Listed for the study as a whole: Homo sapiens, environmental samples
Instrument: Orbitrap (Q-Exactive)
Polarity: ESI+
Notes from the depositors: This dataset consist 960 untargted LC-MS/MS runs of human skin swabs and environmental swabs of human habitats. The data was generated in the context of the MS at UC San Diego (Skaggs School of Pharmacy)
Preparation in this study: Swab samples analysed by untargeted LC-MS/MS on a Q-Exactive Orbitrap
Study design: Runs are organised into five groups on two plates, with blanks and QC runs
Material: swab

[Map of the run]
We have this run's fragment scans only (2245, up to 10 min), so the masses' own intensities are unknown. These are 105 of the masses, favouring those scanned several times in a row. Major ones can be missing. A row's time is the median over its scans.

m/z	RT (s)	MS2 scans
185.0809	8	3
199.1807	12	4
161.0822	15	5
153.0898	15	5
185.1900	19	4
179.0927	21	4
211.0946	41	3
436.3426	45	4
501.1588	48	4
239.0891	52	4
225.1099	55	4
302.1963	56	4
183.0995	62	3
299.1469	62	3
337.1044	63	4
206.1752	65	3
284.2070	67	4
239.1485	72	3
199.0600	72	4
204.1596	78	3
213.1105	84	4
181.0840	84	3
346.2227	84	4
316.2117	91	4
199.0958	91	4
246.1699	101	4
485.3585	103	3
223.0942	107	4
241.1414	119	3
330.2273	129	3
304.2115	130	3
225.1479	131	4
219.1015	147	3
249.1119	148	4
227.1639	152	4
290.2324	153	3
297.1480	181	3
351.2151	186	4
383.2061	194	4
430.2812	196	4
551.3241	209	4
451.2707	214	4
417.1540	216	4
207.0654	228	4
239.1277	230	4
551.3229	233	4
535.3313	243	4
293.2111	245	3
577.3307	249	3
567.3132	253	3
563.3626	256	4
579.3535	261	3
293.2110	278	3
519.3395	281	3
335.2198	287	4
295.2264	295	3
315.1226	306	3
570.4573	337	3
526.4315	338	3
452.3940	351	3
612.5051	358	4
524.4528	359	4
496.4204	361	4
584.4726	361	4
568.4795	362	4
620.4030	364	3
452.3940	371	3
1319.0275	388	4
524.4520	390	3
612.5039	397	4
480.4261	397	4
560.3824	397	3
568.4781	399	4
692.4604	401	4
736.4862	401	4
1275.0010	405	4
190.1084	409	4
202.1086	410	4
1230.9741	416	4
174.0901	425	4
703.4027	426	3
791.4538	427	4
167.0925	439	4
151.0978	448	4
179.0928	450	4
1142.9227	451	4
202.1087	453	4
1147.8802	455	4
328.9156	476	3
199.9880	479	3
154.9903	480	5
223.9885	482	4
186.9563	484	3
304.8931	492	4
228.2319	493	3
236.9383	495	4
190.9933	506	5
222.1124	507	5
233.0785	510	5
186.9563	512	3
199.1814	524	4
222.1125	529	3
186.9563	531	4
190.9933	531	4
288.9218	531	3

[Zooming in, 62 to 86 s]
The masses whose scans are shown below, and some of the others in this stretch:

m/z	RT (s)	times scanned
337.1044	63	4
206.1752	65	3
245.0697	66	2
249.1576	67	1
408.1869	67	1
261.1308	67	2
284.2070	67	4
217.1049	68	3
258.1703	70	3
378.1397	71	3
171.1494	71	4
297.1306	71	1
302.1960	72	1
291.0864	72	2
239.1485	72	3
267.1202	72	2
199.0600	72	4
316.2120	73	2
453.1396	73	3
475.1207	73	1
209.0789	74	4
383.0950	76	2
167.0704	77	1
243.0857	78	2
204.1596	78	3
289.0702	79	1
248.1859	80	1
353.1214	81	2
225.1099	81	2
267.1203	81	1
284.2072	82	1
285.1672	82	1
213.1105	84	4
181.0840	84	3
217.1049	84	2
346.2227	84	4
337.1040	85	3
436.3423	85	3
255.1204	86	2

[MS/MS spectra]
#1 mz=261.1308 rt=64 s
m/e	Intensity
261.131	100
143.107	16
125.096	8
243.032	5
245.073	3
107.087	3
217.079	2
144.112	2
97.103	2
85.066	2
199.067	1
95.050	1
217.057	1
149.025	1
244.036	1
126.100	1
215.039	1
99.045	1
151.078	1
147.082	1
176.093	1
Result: Likely pentaethylene glycol, OCCOCCOCCOCCOCCO (C10H22O6, [M+Na]+). This ion alone may not settle the call. Estimated probability 0.75.
Peak assignments:
143.107: C8H15O2+
261.131: C10H22NaO6+ precursor

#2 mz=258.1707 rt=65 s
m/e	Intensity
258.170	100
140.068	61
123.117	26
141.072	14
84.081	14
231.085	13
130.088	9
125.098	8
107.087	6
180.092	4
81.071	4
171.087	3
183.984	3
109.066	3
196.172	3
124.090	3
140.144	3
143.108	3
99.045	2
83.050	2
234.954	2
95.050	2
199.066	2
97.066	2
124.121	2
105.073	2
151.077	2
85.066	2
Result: Ion formula probably C13H24NO4+.

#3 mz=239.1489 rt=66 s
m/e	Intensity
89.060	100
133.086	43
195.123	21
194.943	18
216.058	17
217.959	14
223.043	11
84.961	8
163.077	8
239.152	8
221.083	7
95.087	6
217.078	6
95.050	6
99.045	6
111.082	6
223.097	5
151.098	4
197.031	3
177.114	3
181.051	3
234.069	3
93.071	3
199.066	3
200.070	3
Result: Elutes with scan 1, and together they fit one molecule, C10H22O6, as [M+Na]+ there and [M+H]+ here. Likely pentaethylene glycol, OCCOCCOCCOCCOCCO (C10H22O6, [M+H]+). Estimated probability 0.74. Likely class: Organooxygen compounds.
Peak assignments:
89.060: C4H9O2+ (piece *CCOCCO)
133.086: C6H13O3+ (piece *CCOCCOCCO)
195.123: C8H19O5+
239.152: C10H23O6+ precursor
Candidates for C10H22O6 [M+H]+, with the chance of each:
0.74 pentaethylene glycol, OCCOCCOCCOCCOCCO
0.26 not listed

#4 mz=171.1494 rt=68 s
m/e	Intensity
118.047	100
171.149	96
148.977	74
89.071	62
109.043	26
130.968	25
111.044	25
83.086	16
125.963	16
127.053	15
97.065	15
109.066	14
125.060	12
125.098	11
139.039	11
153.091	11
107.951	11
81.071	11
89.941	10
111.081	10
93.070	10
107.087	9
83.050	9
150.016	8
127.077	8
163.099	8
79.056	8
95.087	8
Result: Ion formula probably C9H19N2O+. A better scan would help confirm this. Some main peaks are unassigned, so the spectrum may be mixed.

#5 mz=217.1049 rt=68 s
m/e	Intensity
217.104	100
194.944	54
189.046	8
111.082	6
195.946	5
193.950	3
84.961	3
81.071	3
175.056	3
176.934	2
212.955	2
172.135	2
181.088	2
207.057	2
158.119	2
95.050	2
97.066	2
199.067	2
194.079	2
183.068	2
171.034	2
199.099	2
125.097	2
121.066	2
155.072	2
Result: Likely inorganic or metal-containing ion. A better scan would help confirm this. Estimated probability 0.78.

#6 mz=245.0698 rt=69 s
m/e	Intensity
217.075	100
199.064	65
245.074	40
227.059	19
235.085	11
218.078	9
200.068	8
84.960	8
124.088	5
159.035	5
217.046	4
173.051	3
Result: Likely metal adduct ion. Estimated probability 0.85.

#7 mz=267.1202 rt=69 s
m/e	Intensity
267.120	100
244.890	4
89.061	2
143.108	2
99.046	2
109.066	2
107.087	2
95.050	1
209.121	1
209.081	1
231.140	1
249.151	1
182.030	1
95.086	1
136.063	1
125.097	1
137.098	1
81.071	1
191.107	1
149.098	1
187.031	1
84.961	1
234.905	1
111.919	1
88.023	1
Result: Ion formula probably C12H20NaO5+. A better scan would help confirm this.

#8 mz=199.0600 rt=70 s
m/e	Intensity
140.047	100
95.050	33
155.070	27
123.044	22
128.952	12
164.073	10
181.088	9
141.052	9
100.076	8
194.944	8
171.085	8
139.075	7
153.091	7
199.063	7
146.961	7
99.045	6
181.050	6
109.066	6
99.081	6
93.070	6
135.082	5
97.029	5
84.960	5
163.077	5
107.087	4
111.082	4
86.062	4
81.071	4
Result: [M+H]+ of C9H10O5; a weak lead is Syringic acid, COc1cc(C(=O)O)cc(OC)c1O or something close to it. Estimated probability 0.53. Likely class: Benzene and substituted derivatives.
Peak assignments:
93.070: C7H9+
95.050: C6H7O+
97.029: C5H5O2+
99.045: C5H7O2+
99.081: C6H11O+
123.044: C7H7O2+
140.047: C7H8O3+•
155.070: C8H11O3+
181.050: C9H9O4+
Candidates for C9H10O5 [M+H]+, with the chance of each:
0.33 Syringic acid, COc1cc(C(=O)O)cc(OC)c1O
0.16 3-Hydroxy-4,5-dimethoxybenzoic acid, COc1cc(C(=O)O)cc(O)c1OC
0.51 not listed

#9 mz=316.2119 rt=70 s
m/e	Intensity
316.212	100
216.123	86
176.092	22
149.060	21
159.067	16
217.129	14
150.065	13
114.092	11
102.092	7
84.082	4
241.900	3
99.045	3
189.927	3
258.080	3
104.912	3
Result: C16H30NO5+; most likely C16H29NO5 as [M+H]+. No structure assigned. A better scan would help confirm this. Estimated probability 0.92.
Peak assignments:
84.082: C5H10N+
102.092: C5H12NO+
114.092: C6H12NO+
149.060: C9H9O2+
159.067: C10H9NO+•
176.092: C7H14NO4+
216.123: C10H18NO4+
316.212: C16H30NO5+ precursor
Candidates for C16H29NO5 [M+H]+, with the chance of each:
0.44 COC(=O)CCC(=O)OCCN1C(C)(C)CC(O)CC1(C)C
0.05 C=C(CC(=O)OC)OOCCN1C(C)(C)CC(O)CC1(C)C
0.03 COC(=O)CCC(=O)OCCN1C(C)(C)CCC(O)C1(C)C
0.48 not listed

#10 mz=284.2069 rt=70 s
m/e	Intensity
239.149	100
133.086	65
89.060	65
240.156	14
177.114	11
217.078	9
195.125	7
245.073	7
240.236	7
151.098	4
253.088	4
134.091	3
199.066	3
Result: [M+NH4]+ of C12H26O6; best candidate, uncertain: 3,6,9,12,15-Pentaoxaheptadecan-1-ol, CCOCCOCCOCCOCCOCCO. Estimated probability 0.54. Likely class: Organooxygen compounds.
Peak assignments:
89.060: C4H9O2+
133.086: C6H13O3+
239.149: C10H23O6+
Candidates for C12H26O6 [M+NH4]+, with the chance of each:
0.54 3,6,9,12,15-Pentaoxaheptadecan-1-ol, CCOCCOCCOCCOCCOCCO
0.46 not listed

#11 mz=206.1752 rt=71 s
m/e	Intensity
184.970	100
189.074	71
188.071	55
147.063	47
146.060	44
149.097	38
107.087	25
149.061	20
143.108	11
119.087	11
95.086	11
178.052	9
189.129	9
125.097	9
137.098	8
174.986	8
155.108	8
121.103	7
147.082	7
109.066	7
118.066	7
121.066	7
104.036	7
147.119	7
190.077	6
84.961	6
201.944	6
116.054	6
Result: Ion formula probably C10H24NO3+. Some main peaks are unassigned, so the spectrum may be mixed.

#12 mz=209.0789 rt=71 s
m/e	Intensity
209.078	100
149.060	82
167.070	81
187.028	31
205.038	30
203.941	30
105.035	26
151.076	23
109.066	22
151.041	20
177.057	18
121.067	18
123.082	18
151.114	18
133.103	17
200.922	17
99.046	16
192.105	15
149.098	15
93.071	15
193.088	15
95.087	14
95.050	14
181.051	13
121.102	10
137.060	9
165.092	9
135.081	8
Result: Ion formula probably C9H14NaO4+. A better scan would help confirm this.

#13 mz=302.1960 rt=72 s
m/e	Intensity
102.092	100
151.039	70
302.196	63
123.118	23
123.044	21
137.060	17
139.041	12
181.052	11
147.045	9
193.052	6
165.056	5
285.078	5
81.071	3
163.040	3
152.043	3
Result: [M+H]+ of C15H27NO5; best candidate, uncertain: CC1(C)CC(OC(=O)CCC(=O)O)CC(C)(C)N1CCO. Estimated probability 0.70.
Peak assignments:
102.092: C5H12NO+
123.044: C7H7O2+
137.060: C8H9O2+
151.039: C8H7O3+
302.196: C15H28NO5+ precursor
Candidates for C15H27NO5 [M+H]+, with the chance of each:
0.70 CC1(C)CC(OC(=O)CCC(=O)O)CC(C)(C)N1CCO
0.30 not listed

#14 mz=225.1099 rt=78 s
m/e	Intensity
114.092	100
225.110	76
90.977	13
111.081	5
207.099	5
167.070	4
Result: Ion formula probably C10H18NaO4+. Some main peaks are unassigned, so the spectrum may be mixed.

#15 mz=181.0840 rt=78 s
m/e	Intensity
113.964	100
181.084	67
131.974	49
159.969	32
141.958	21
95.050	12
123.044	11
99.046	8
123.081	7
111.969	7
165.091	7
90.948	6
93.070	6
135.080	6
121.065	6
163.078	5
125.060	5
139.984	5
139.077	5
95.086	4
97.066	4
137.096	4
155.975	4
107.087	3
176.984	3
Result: Ion formula probably C8H14NaO3+. This ion alone may not settle the call. Some main peaks are unassigned, so the spectrum may be mixed.

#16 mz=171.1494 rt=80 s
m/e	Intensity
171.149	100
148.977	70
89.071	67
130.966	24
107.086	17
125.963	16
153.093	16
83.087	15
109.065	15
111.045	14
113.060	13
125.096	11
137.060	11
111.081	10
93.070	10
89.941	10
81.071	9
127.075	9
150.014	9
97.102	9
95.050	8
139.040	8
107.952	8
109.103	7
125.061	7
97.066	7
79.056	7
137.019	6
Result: Ion formula probably C9H19N2O+.

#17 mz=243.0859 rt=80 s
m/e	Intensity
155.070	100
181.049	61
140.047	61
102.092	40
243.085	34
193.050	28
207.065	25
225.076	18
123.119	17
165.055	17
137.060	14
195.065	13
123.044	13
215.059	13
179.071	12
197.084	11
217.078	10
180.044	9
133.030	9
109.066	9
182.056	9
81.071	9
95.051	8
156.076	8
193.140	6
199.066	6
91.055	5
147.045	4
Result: [M+H]+ of C11H14O6; best candidate, uncertain: 2,3-dihydroxy-1-(4-hydroxy-3,5-dimethoxyphenyl)propan-1-one, COc1cc(C(=O)C(O)CO)cc(OC)c1O. Estimated probability 0.58.
Peak assignments:
91.055: C7H7+
123.044: C7H7O2+
137.060: C8H9O2+
140.047: C7H8O3+•
147.045: C9H7O2+
155.070: C8H11O3+
165.055: C9H9O3+
179.071: C10H11O3+
181.049: C9H9O4+
193.050: C10H9O4+
195.065: C10H11O4+
207.065: C11H11O4+
225.076: C11H13O5+
243.085: C11H15O6+ precursor
Candidates for C11H14O6 [M+H]+, with the chance of each:
0.58 2,3-dihydroxy-1-(4-hydroxy-3,5-dimethoxyphenyl)propan-1-one, COc1cc(C(=O)C(O)CO)cc(OC)c1O
0.04 methyl 2-hydroxy-2-(4-hydroxy-3,5-dimethoxyphenyl)acetate, COC(=O)C(O)c1cc(OC)c(O)c(OC)c1
0.03 syringylglycerol, COc1cc(C(=O)OCCO)cc(OC)c1O
0.35 not listed

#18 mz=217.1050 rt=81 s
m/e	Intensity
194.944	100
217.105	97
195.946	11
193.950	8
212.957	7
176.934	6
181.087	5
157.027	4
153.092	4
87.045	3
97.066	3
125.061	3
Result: Likely inorganic or metal-containing ion. Estimated probability 0.80.

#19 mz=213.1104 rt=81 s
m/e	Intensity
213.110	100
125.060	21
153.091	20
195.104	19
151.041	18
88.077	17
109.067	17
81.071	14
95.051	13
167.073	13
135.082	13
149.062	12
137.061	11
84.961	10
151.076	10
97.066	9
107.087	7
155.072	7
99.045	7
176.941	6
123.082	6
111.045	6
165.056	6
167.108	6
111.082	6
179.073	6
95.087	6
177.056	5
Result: Ion formula probably C9H18NaO4+. This spectrum alone may not be enough to confirm it.

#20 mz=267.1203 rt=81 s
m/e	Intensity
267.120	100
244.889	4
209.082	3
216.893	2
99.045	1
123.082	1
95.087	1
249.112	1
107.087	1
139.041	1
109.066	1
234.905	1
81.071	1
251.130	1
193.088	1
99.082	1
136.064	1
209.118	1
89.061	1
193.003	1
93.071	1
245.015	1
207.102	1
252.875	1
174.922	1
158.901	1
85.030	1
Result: Ion formula probably C12H20NaO5+. A better scan would help confirm this.

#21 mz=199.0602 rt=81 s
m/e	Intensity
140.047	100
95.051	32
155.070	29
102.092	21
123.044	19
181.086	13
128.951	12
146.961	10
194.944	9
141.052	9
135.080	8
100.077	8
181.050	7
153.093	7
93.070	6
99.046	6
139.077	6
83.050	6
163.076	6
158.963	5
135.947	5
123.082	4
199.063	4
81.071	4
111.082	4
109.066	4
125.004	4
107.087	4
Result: [M+H]+ of C9H10O5; a weak lead is Syringic acid, COc1cc(C(=O)O)cc(OC)c1O or something close to it. Estimated probability 0.50. Likely class: Benzene and substituted derivatives. A better scan would help confirm this.
Peak assignments:
83.050: C5H7O+
93.070: C7H9+
123.044: C7H7O2+
140.047: C7H8O3+•
155.070: C8H11O3+
181.050: C9H9O4+
Candidates for C9H10O5 [M+H]+, with the chance of each:
0.40 Syringic acid, COc1cc(C(=O)O)cc(OC)c1O
0.10 3-Hydroxy-4,5-dimethoxybenzoic acid, COc1cc(C(=O)O)cc(O)c1OC
0.50 not listed

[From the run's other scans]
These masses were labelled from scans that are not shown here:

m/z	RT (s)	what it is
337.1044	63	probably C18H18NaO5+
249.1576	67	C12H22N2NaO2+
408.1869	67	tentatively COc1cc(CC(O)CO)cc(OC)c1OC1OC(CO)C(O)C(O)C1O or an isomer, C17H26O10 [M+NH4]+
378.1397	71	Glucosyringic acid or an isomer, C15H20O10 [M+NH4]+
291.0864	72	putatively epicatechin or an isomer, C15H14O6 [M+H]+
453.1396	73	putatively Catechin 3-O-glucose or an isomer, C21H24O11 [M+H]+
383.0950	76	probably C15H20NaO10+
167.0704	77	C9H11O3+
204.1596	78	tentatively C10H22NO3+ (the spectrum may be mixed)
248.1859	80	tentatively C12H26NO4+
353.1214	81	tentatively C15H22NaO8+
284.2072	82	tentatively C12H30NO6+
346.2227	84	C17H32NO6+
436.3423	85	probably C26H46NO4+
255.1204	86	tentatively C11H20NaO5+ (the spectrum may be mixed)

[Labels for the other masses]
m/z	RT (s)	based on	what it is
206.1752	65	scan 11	tentatively C10H24NO3+ (the spectrum may be mixed)
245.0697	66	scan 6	probably a metal adduct ion
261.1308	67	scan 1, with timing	probably [M+Na]+ of the molecule that gives 239.1485 (likely pentaethylene glycol), usually a lab contaminant
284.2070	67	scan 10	tentatively 3,6,9,12,15-Pentaoxaheptadecan-1-ol, C12H26O6 [M+NH4]+, usually a lab contaminant
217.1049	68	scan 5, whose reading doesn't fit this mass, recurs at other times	no label (perhaps background, or a peak's tail)
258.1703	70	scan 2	tentatively C13H24NO4+
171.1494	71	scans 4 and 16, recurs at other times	tentatively C9H19N2O+ (the spectrum may be mixed) (perhaps background, or a peak's tail)
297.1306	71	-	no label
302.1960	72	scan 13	tentatively CC1(C)CC(OC(=O)CCC(=O)O)CC(C)(C)N1CCO, C15H27NO5 [M+H]+, usually a lab contaminant
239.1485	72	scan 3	likely pentaethylene glycol, C10H22O6 [M+H]+, usually a lab contaminant
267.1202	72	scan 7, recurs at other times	tentatively C12H20NaO5+ (perhaps background, or a peak's tail)
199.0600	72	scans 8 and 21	tentatively Syringic acid or an isomer, C9H10O5 [M+H]+
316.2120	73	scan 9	probably C16H29NO5 [M+H]+
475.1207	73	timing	probably [M+Na]+ of the molecule that gives 453.1396 (putatively Catechin 3-O-glucose or an isomer)
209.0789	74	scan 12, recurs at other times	tentatively C9H14NaO4+ (perhaps background, or a peak's tail)
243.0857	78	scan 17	tentatively 2,3-dihydroxy-1-(4-hydroxy-3,5-dimethoxyphenyl)propan-1-one, C11H14O6 [M+H]+
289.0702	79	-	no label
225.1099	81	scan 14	tentatively C10H18NaO4+ (the spectrum may be mixed)
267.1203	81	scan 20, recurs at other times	tentatively C12H20NaO5+ (perhaps background, or a peak's tail)
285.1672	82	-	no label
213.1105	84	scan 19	tentatively C9H18NaO4+
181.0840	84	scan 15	tentatively C8H14NaO3+ (the spectrum may be mixed)
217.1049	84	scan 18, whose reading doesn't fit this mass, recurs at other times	no label (perhaps background, or a peak's tail)
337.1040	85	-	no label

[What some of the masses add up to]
- At 72 s, 2 masses probably come from one molecule, likely pentaethylene glycol (C10H22O6), usually a lab contaminant: 239.1485 [M+H]+ and 261.1308 [M+Na]+.
- At 73 s, 2 masses probably come from one molecule, putatively Catechin 3-O-glucose or an isomer (C21H24O11): 453.1396 [M+H]+ and 475.1207 [M+Na]+.